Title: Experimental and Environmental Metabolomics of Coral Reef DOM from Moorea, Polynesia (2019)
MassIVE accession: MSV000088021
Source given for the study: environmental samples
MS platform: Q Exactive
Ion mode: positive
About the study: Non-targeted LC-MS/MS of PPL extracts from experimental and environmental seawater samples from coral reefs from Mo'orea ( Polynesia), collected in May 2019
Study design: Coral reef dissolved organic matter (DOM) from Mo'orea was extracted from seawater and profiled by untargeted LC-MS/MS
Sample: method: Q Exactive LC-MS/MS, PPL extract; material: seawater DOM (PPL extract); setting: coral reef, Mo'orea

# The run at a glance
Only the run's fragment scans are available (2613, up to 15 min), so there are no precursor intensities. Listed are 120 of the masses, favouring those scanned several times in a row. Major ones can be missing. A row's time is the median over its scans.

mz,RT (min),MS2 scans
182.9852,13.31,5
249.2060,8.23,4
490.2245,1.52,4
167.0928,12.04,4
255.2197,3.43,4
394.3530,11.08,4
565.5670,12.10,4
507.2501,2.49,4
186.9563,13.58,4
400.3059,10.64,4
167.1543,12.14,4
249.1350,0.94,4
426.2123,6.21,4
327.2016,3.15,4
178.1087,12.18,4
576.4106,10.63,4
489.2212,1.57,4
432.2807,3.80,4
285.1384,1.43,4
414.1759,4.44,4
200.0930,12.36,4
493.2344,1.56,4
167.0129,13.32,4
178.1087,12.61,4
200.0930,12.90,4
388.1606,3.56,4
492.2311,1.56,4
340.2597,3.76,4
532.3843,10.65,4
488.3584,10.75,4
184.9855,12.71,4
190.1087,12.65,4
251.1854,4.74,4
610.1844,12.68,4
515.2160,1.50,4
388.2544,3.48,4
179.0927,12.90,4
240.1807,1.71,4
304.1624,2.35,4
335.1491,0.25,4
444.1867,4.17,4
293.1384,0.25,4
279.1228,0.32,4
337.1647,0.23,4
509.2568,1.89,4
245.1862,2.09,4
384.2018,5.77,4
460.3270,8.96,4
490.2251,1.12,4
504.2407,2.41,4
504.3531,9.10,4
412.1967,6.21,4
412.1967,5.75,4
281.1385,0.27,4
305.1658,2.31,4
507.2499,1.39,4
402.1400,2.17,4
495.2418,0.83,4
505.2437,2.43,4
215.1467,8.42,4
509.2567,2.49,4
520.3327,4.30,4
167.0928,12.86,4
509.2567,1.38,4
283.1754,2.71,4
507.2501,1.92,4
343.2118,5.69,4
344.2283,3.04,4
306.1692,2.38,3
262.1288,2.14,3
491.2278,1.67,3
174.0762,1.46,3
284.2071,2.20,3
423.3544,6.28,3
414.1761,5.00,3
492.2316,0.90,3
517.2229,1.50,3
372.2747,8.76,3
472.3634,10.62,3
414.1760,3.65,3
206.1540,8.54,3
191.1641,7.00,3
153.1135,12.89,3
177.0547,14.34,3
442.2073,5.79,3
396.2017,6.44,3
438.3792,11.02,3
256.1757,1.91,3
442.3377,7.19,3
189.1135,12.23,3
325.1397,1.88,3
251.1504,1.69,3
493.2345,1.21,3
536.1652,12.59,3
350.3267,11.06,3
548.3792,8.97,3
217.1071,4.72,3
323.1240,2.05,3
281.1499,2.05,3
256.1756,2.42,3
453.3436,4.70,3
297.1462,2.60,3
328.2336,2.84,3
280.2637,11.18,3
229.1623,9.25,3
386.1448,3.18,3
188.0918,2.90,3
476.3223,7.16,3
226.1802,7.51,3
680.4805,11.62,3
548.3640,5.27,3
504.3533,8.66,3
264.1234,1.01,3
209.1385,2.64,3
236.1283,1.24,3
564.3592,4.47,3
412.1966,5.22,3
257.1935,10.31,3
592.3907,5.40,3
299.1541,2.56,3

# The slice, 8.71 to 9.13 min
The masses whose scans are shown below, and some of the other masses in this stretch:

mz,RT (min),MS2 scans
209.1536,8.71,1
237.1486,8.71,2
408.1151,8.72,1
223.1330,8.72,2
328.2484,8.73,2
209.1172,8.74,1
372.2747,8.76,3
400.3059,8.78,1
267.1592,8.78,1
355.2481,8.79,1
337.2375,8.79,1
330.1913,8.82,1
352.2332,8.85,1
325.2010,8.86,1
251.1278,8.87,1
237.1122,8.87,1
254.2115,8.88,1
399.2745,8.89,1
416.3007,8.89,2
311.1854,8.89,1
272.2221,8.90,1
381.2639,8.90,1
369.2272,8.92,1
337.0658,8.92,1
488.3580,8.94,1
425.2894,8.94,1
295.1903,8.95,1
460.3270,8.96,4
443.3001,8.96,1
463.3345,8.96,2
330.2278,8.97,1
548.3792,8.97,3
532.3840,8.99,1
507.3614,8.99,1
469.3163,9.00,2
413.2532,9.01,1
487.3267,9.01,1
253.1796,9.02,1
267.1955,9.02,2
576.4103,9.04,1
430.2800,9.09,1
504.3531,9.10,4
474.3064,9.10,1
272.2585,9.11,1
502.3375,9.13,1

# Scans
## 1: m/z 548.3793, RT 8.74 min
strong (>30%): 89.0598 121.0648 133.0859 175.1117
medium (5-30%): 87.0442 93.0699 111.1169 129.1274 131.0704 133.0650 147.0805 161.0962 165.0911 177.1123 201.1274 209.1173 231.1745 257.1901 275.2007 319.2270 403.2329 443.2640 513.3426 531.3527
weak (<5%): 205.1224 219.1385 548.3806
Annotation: Ion C28H54NO9+, likely [M+NH4]+ of C28H50O9; structure open. Confidence 1.00.
Peaks: 548.3806: C28H54NO9+ (precursor) | 531.3527: C28H51O9+ (loss of NH3) | 513.3426: C28H49O8+ (loss of H2O + NH3) | 403.2329: C20H35O8+ | 275.2007: C18H27O2+ | 257.1901: C18H25O+ | 231.1745: C16H23O+ | 219.1385: C14H19O2+ | 209.1173: C12H17O3+ | 205.1224: C13H17O2+ | 201.1274: C14H17O+ | 177.1123: C8H17O4+ | 175.1117: C12H15O+ | 165.0911: C10H13O2+ | 161.0962: C11H13O+ | 147.0805: C10H11O+ | 133.0859: C6H13O3+ | 133.0650: C9H9O+ | 131.0704: C6H11O3+ | 129.1274: C8H17O+ | 121.0648: C8H9O+ | 111.1169: C8H15+ | 93.0699: C7H9+ | 89.0598: C4H9O2+ | 87.0442: C4H7O2+

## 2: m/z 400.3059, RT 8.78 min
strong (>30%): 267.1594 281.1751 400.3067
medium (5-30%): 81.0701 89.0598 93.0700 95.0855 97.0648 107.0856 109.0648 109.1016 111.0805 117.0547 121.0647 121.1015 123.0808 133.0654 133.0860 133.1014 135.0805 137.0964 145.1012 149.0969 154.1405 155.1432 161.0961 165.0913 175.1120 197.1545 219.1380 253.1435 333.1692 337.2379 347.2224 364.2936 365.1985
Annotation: Ion C22H42NO5+, likely [M+NH4]+ of C22H38O5; structure open.

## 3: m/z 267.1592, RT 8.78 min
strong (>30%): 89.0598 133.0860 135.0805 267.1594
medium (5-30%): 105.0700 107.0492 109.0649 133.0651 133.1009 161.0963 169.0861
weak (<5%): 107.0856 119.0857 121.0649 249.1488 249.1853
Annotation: The ion is C15H23O4+. Confidence 1.00.
Peaks: 267.1594: C15H23O4+ (precursor) | 249.1488: C15H21O3+ (loss of H2O) | 169.0861: C9H13O3+ (loss of C6H10O) | 161.0963: C11H13O+ | 135.0805: C9H11O+ | 133.1009: C10H13+ | 133.0651: C9H9O+ | 121.0649: C8H9O+ | 119.0857: C9H11+ | 109.0649: C7H9O+ | 107.0856: C8H11+ | 107.0492: C7H7O+ | 105.0700: C8H9+

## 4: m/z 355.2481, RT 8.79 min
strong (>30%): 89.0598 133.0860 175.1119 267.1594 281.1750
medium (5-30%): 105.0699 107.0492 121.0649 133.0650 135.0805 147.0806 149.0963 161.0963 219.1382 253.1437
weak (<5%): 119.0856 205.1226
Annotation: Ion C20H35O5+, likely [M+H]+ of C20H34O5; structure open. Confidence 0.99.
Peaks: 281.1750: C16H25O4+ (loss of C4H10O) | 267.1594: C15H23O4+ (loss of C5H12O) | 253.1437: C14H21O4+ | 175.1119: C12H15O+ | 161.0963: C11H13O+ | 149.0963: C10H13O+ | 147.0806: C10H11O+ | 135.0805: C9H11O+ | 133.0650: C9H9O+ | 121.0649: C8H9O+ | 119.0856: C9H11+ | 107.0492: C7H7O+ | 105.0699: C8H9+

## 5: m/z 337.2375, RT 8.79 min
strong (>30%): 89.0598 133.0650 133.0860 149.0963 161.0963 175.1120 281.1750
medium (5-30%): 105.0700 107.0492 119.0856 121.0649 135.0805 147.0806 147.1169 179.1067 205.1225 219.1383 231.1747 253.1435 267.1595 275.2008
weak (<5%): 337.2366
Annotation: Elutes with scan 4, and together they fit one molecule, C20H34O5, as [M+H]+ there and [M+H-H2O]+ here. That would make the ion C20H33O4+.
Peaks: 337.2366: C20H33O4+ (precursor) | 281.1750: C16H25O4+ (loss of C4H8) | 275.2008: C18H27O2+ (loss of C2H6O2) | 267.1595: C15H23O4+ (loss of C5H10) | 253.1435: C14H21O4+ (loss of C6H12) | 231.1747: C16H23O+ | 219.1383: C14H19O2+ | 205.1225: C13H17O2+ | 179.1067: C11H15O2+ | 175.1120: C12H15O+ | 161.0963: C11H13O+ | 149.0963: C10H13O+ | 147.1169: C11H15+ | 147.0806: C10H11O+ | 135.0805: C9H11O+ | 133.0650: C9H9O+ | 121.0649: C8H9O+ | 119.0856: C9H11+ | 107.0492: C7H7O+ | 105.0700: C8H9+

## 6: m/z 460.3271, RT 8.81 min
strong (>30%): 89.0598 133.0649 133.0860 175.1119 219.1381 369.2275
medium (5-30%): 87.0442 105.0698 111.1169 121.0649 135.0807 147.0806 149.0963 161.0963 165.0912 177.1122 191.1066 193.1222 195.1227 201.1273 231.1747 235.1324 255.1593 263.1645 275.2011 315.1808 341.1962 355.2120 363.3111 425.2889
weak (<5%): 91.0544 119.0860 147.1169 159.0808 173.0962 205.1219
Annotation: Ion C24H46NO7+, likely [M+NH4]+ of C24H42O7; structure open. Confidence 0.99.
Peaks: 425.2889: C24H41O6+ (loss of H2O + NH3) | 363.3111: C20H43O5+ (loss of C4H3NO2) | 315.1808: C16H27O6+ | 255.1593: C14H23O4+ | 235.1324: C14H19O3+ | 231.1747: C16H23O+ | 219.1381: C14H19O2+ | 205.1219: C13H17O2+ | 201.1273: C14H17O+ | 195.1227: C8H19O5+ | 193.1222: C12H17O2+ | 191.1066: C12H15O2+ | 175.1119: C12H15O+ | 173.0962: C12H13O+ | 165.0912: C10H13O2+ | 161.0963: C11H13O+ | 159.0808: C11H11O+ | 149.0963: C10H13O+ | 147.1169: C11H15+ | 147.0806: C10H11O+ | 135.0807: C9H11O+ | 133.0649: C9H9O+ | 121.0649: C8H9O+ | 119.0860: C9H11+ | 111.1169: C8H15+ | 105.0698: C8H9+ | 91.0544: C7H7+ | 87.0442: C4H7O2+

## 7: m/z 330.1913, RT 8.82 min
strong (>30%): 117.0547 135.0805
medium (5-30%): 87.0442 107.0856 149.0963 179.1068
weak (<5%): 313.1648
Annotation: Ion C16H28NO6+, likely [M+NH4]+ of C16H24O6; structure open. Confidence 0.96.
Peaks: 313.1648: C16H25O6+ (loss of NH3) | 179.1068: C11H15O2+ | 149.0963: C10H13O+ | 135.0805: C9H11O+ | 117.0547: C5H9O3+ | 107.0856: C8H11+ | 87.0442: C4H7O2+

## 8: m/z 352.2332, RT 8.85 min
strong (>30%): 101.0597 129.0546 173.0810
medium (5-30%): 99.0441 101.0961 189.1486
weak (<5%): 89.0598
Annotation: Ion C16H34NO7+, likely [M+NH4]+ of C16H30O7; structure open. Confidence 0.98.
Peaks: 189.1486: C10H21O3+ | 173.0810: C8H13O4+ | 129.0546: C6H9O3+ | 101.0961: C6H13O+ | 101.0597: C5H9O2+ | 99.0441: C5H7O2+ | 89.0598: C4H9O2+
Possible structures for C16H30O7 [M+NH4]+ (probability): CCCCOCCOCCOCCOC(=O)CCCC(=O)OC (in silico): 18% | other: 82%

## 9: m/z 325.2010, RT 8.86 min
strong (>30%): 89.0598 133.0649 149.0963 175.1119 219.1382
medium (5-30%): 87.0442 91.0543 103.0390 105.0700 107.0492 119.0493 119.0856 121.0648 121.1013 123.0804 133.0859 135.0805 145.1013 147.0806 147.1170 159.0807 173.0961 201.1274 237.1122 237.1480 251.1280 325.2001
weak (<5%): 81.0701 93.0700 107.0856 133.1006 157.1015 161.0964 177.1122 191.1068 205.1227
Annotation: Ion formula probably C18H29O5+. Confidence 0.82.
Peaks: 325.2001: C18H29O5+ (precursor) | 251.1280: C14H19O4+ (loss of C4H10O) | 237.1480: C14H21O3+ (loss of C4H8O2) | 237.1122: C13H17O4+ (loss of C5H12O) | 219.1382: C14H19O2+ | 205.1227: C13H17O2+ | 191.1068: C12H15O2+ | 175.1119: C12H15O+ | 173.0961: C12H13O+ | 161.0964: C11H13O+ | 159.0807: C11H11O+ | 157.1015: C12H13+ | 149.0963: C10H13O+ | 147.1170: C11H15+ | 147.0806: C10H11O+ | 145.1013: C11H13+ | 135.0805: C9H11O+ | 133.1006: C10H13+ | 133.0649: C9H9O+ | 123.0804: C8H11O+ | 121.1013: C9H13+ | 121.0648: C8H9O+ | 119.0856: C9H11+ | 119.0493: C8H7O+ | 107.0856: C8H11+ | 107.0492: C7H7O+ | 105.0700: C8H9+ | 103.0390: C4H7O3+ | 93.0700: C7H9+ | 91.0543: C7H7+ | 87.0442: C4H7O2+ | 81.0701: C6H9+

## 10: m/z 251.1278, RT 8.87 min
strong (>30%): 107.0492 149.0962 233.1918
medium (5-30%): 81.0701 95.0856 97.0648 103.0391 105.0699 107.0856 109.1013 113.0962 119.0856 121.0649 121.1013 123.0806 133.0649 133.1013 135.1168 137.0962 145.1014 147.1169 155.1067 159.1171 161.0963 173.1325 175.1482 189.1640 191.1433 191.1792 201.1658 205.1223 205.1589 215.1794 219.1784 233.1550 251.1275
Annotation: The ion is C14H19O4+. Confidence 0.99.
Peaks: 251.1275: C14H19O4+ (precursor) | 205.1223: C13H17O2+ (loss of CH2O2) | 173.1325: C13H17+ (loss of CH2O4) | 161.0963: C11H13O+ (loss of C3H6O3) | 159.1171: C12H15+ (loss of C2H4O4) | 155.1067: C9H15O2+ (loss of C5H4O2) | 149.0962: C10H13O+ | 147.1169: C11H15+ | 145.1014: C11H13+ | 137.0962: C9H13O+ | 135.1168: C10H15+ | 133.1013: C10H13+ | 133.0649: C9H9O+ | 123.0806: C8H11O+ | 121.1013: C9H13+ | 121.0649: C8H9O+ | 119.0856: C9H11+ | 113.0962: C7H13O+ | 109.1013: C8H13+ | 107.0856: C8H11+ | 107.0492: C7H7O+ | 105.0699: C8H9+ | 103.0391: C4H7O3+ | 97.0648: C6H9O+ | 95.0856: C7H11+ | 81.0701: C6H9+

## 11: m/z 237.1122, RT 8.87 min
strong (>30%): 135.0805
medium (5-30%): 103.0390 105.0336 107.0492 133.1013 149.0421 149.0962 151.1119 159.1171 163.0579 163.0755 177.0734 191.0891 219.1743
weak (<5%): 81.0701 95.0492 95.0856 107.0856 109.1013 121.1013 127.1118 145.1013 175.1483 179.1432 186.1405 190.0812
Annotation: Ion C13H17O4+, likely [M+H]+ of C13H16O4; structure open. Confidence 0.95.
Peaks: 163.0755: C10H11O2+ (loss of C3H6O2) | 159.1171: C12H15+ (loss of CH2O4) | 151.1119: C10H15O+ (loss of C3H2O3) | 149.0962: C10H13O+ (loss of C3H4O3) | 145.1013: C11H13+ (loss of C2H4O4) | 135.0805: C9H11O+ | 133.1013: C10H13+ | 121.1013: C9H13+ | 109.1013: C8H13+ | 107.0856: C8H11+ | 107.0492: C7H7O+ | 105.0336: C7H5O+ | 103.0390: C4H7O3+ | 95.0856: C7H11+ | 95.0492: C6H7O+ | 81.0701: C6H9+
Possible structures for C13H16O4 [M+H]+ (probability): Dihydrogalangal acetate, CCC(OC(C)=O)c1ccc(OC(C)=O)cc1: 16% | other: 84%

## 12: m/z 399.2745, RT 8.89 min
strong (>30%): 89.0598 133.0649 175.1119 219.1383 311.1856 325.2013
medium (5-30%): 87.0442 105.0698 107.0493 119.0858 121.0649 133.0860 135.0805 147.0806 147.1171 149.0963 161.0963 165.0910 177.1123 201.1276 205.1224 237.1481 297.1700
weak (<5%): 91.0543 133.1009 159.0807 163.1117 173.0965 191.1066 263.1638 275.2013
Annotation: Ion C22H39O6+, likely [M+H]+ of C22H38O6; structure open. Confidence 1.00.
Peaks: 325.2013: C18H29O5+ (loss of C4H10O) | 311.1856: C17H27O5+ (loss of C5H12O) | 297.1700: C16H25O5+ | 237.1481: C14H21O3+ | 219.1383: C14H19O2+ | 205.1224: C13H17O2+ | 201.1276: C14H17O+ | 191.1066: C12H15O2+ | 175.1119: C12H15O+ | 173.0965: C12H13O+ | 165.0910: C10H13O2+ | 163.1117: C11H15O+ | 161.0963: C11H13O+ | 159.0807: C11H11O+ | 149.0963: C10H13O+ | 147.1171: C11H15+ | 147.0806: C10H11O+ | 135.0805: C9H11O+ | 133.1009: C10H13+ | 133.0649: C9H9O+ | 121.0649: C8H9O+ | 119.0858: C9H11+ | 107.0493: C7H7O+ | 105.0698: C8H9+ | 91.0543: C7H7+ | 87.0442: C4H7O2+

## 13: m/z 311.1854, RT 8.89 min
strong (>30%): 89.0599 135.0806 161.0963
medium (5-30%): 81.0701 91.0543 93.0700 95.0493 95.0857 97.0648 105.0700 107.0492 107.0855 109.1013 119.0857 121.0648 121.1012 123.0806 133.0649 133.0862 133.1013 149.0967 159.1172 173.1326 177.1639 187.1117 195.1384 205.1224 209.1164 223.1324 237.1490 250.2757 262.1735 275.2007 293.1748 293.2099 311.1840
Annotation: Ion formula probably C17H27O5+. Confidence 0.58.
Peaks: 311.1840: C17H27O5+ (precursor) | 293.1748: C17H25O4+ (loss of H2O) | 237.1490: C14H21O3+ (loss of C3H6O2) | 223.1324: C13H19O3+ (loss of C4H8O2) | 209.1164: C12H17O3+ | 205.1224: C13H17O2+ | 195.1384: C12H19O2+ | 177.1639: C13H21+ | 173.1326: C13H17+ | 161.0963: C11H13O+ | 159.1172: C12H15+ | 149.0967: C10H13O+ | 135.0806: C9H11O+ | 133.1013: C10H13+ | 133.0649: C9H9O+ | 123.0806: C8H11O+ | 121.1012: C9H13+ | 121.0648: C8H9O+ | 119.0857: C9H11+ | 109.1013: C8H13+ | 107.0855: C8H11+ | 107.0492: C7H7O+ | 105.0700: C8H9+ | 97.0648: C6H9O+ | 95.0857: C7H11+ | 95.0493: C6H7O+ | 93.0700: C7H9+ | 91.0543: C7H7+ | 81.0701: C6H9+

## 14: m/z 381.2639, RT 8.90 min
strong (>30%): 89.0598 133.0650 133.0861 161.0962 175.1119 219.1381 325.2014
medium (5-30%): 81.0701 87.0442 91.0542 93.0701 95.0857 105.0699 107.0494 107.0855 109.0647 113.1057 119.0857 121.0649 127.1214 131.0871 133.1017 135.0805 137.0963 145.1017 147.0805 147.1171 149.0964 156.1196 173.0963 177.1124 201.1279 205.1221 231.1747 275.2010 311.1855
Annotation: Appears at about the same time as scan 12, and together they fit one molecule, C22H38O6, as [M+H]+ there and [M+H-H2O]+ here. That would make the ion C22H37O5+.
Peaks: 325.2014: C18H29O5+ (loss of C4H8) | 311.1855: C17H27O5+ (loss of C5H10) | 275.2010: C18H27O2+ | 231.1747: C16H23O+ | 219.1381: C14H19O2+ | 205.1221: C13H17O2+ | 201.1279: C14H17O+ | 175.1119: C12H15O+ | 173.0963: C12H13O+ | 161.0962: C11H13O+ | 149.0964: C10H13O+ | 147.1171: C11H15+ | 147.0805: C10H11O+ | 145.1017: C11H13+ | 137.0963: C9H13O+ | 135.0805: C9H11O+ | 133.1017: C10H13+ | 133.0650: C9H9O+ | 121.0649: C8H9O+ | 119.0857: C9H11+ | 109.0647: C7H9O+ | 107.0855: C8H11+ | 107.0494: C7H7O+ | 105.0699: C8H9+ | 95.0857: C7H11+ | 93.0701: C7H9+ | 91.0542: C7H7+ | 87.0442: C4H7O2+ | 81.0701: C6H9+

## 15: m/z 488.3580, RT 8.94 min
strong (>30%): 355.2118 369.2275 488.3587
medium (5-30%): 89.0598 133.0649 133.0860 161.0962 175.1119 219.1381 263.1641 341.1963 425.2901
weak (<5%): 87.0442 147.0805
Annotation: Small ions: 133.0860 C6H13O3+, 89.0598 C4H9O2+. Often a marker: 133.0860 (polyethylene glycol unit), 89.0598 (polyethylene glycol unit); isomers are possible. Formula candidates: C26H50NO7+ 0.11. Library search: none.

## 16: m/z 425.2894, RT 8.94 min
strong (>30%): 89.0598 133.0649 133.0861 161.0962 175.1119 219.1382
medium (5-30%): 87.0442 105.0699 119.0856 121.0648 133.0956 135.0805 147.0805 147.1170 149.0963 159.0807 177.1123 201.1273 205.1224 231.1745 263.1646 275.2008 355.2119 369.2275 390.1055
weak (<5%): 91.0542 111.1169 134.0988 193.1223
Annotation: Appears at about the same time as scan 6, and the two masses fit one molecule, C24H42O7, as [M+NH4]+ there and [M+H-H2O]+ here. So this ion is probably C24H41O6+.
Peaks: 369.2275: C20H33O6+ (loss of C4H8) | 355.2119: C19H31O6+ (loss of C5H10) | 275.2008: C18H27O2+ | 263.1646: C16H23O3+ | 231.1745: C16H23O+ | 219.1382: C14H19O2+ | 205.1224: C13H17O2+ | 201.1273: C14H17O+ | 193.1223: C12H17O2+ | 175.1119: C12H15O+ | 161.0962: C11H13O+ | 159.0807: C11H11O+ | 149.0963: C10H13O+ | 147.1170: C11H15+ | 147.0805: C10H11O+ | 135.0805: C9H11O+ | 133.0649: C9H9O+ | 121.0648: C8H9O+ | 119.0856: C9H11+ | 111.1169: C8H15+ | 105.0699: C8H9+ | 91.0542: C7H7+ | 87.0442: C4H7O2+

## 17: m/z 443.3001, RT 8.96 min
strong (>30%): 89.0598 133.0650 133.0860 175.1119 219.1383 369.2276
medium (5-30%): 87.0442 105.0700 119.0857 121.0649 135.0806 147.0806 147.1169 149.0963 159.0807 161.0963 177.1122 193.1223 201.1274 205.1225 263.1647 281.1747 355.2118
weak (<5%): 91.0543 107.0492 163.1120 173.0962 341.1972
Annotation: Appears at about the same time as scan 6, and the two masses fit one molecule, C24H42O7, as [M+NH4]+ there and [M+H]+ here. So this ion is probably C24H43O7+.
Peaks: 369.2276: C20H33O6+ (loss of C4H10O) | 355.2118: C19H31O6+ (loss of C5H12O) | 341.1972: C18H29O6+ | 281.1747: C16H25O4+ | 219.1383: C14H19O2+ | 205.1225: C13H17O2+ | 201.1274: C14H17O+ | 193.1223: C12H17O2+ | 175.1119: C12H15O+ | 173.0962: C12H13O+ | 163.1120: C11H15O+ | 161.0963: C11H13O+ | 159.0807: C11H11O+ | 149.0963: C10H13O+ | 147.1169: C11H15+ | 147.0806: C10H11O+ | 135.0806: C9H11O+ | 133.0650: C9H9O+ | 121.0649: C8H9O+ | 119.0857: C9H11+ | 107.0492: C7H7O+ | 105.0700: C8H9+ | 91.0543: C7H7+ | 87.0442: C4H7O2+

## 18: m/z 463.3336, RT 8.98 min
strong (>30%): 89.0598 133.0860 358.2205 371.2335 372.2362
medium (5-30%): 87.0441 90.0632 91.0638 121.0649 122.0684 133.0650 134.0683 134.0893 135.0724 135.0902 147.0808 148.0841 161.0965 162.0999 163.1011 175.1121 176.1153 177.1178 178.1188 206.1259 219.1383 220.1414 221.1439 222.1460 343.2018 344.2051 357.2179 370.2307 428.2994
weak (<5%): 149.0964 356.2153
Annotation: Small ions: 133.0860 C6H13O3+, 121.0649 C8H9O+, 89.0598 C4H9O2+, 87.0441 C4H7O2+. Often a marker: 133.0860 (polyethylene glycol unit), 89.0598 (polyethylene glycol unit); isomers are possible. No confident formula. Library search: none.

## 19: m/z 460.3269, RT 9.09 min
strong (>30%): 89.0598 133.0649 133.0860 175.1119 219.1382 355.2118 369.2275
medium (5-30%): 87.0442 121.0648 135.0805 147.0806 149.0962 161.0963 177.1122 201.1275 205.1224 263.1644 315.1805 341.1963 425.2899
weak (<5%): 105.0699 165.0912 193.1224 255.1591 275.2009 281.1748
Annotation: Ion C24H46NO7+, likely [M+NH4]+ of C24H42O7; structure open. Confidence 0.99.
Peaks: 425.2899: C24H41O6+ (loss of H2O + NH3) | 315.1805: C16H27O6+ | 255.1591: C14H23O4+ | 219.1382: C14H19O2+ | 205.1224: C13H17O2+ | 201.1275: C14H17O+ | 193.1224: C12H17O2+ | 175.1119: C12H15O+ | 165.0912: C10H13O2+ | 161.0963: C11H13O+ | 149.0962: C10H13O+ | 147.0806: C10H11O+ | 135.0805: C9H11O+ | 133.0649: C9H9O+ | 121.0648: C8H9O+ | 105.0699: C8H9+ | 87.0442: C4H7O2+

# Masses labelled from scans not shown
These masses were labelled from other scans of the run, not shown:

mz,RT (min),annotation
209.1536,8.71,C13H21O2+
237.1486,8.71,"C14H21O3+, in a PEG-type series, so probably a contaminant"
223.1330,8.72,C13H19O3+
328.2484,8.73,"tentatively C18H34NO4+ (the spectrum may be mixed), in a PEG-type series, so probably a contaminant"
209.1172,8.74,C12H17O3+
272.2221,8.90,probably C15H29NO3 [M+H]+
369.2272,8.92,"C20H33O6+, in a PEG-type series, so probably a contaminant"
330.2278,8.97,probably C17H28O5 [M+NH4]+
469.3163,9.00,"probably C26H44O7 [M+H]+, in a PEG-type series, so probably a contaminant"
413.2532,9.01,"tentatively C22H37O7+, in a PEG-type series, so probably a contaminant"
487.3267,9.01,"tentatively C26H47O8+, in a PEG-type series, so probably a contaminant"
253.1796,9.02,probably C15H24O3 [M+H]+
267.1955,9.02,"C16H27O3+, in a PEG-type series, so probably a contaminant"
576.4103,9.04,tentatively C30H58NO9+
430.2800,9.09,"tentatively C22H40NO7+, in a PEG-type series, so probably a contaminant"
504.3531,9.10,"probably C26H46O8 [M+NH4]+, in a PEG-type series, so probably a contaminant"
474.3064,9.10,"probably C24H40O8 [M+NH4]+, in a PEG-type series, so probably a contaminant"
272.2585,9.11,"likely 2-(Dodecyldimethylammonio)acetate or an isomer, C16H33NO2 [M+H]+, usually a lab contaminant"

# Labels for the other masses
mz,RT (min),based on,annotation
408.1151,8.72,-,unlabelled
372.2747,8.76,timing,"probably [M+NH4]+ of the molecule that gives 355.2481 (C20H34O5), in a PEG-type series, so probably a contaminant"
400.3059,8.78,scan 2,probably C22H38O5 [M+NH4]+
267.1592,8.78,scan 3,C15H23O4+
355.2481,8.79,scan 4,"probably C20H34O5 [M+H]+, in a PEG-type series, so probably a contaminant"
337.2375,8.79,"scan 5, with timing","probably [M+H-H2O]+ of the molecule that gives 355.2481 (C20H34O5), in a PEG-type series, so probably a contaminant"
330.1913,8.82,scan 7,probably C16H24O6 [M+NH4]+
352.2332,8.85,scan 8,probably C16H30O7 [M+NH4]+
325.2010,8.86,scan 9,"tentatively C18H29O5+, in a PEG-type series, so probably a contaminant"
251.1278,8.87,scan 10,C14H19O4+
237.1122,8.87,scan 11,probably C13H16O4 [M+H]+
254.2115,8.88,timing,probably [M+H-H2O]+ of the molecule that gives 272.2221 (C15H29NO3)
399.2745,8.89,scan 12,"probably C22H38O6 [M+H]+, in a PEG-type series, so probably a contaminant"
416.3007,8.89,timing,"probably [M+NH4]+ of the molecule that gives 399.2745 (C22H38O6), in a PEG-type series, so probably a contaminant"
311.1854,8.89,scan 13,tentatively C17H27O5+
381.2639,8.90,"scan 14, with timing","probably [M+H-H2O]+ of the molecule that gives 399.2745 (C22H38O6), in a PEG-type series, so probably a contaminant"
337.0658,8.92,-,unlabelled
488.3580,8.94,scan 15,unlabelled
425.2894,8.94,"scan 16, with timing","probably [M+H-H2O]+ of the molecule that gives 443.3001 (C24H42O7), in a PEG-type series, so probably a contaminant"
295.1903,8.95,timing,probably [M+H-H2O]+ of the molecule that gives 330.2278 (C17H28O5)
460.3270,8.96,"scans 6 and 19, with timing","probably [M+NH4]+ of the molecule that gives 443.3001 (C24H42O7), in a PEG-type series, so probably a contaminant"
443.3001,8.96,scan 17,"probably C24H42O7 [M+H]+, in a PEG-type series, so probably a contaminant"
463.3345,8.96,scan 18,unlabelled
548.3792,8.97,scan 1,"probably C28H50O9 [M+NH4]+, in a PEG-type series, so probably a contaminant"
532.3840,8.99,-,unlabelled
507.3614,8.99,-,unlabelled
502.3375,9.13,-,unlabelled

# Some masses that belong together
- At 8.79 min, 3 masses probably come from one molecule, C20H34O5, in a PEG-type series, so probably a contaminant: 355.2481 [M+H]+, 372.2747 [M+NH4]+ and 337.2375 [M+H-H2O]+.
- At 8.89 min, 3 masses probably come from one molecule, C22H38O6, in a PEG-type series, so probably a contaminant: 399.2745 [M+H]+, 416.3007 [M+NH4]+ and 381.2639 [M+H-H2O]+.
- At 8.90 min, 2 masses probably come from one molecule, C15H29NO3: 272.2221 [M+H]+ and 254.2115 [M+H-H2O]+.
- At 8.96 min, 3 masses probably come from one molecule, C24H42O7, in a PEG-type series, so probably a contaminant: 443.3001 [M+H]+, 460.3270 [M+NH4]+ and 425.2894 [M+H-H2O]+.
- At 8.97 min, 2 masses probably come from one molecule, C17H28O5: 330.2278 [M+NH4]+ and 295.1903 [M+H-H2O]+.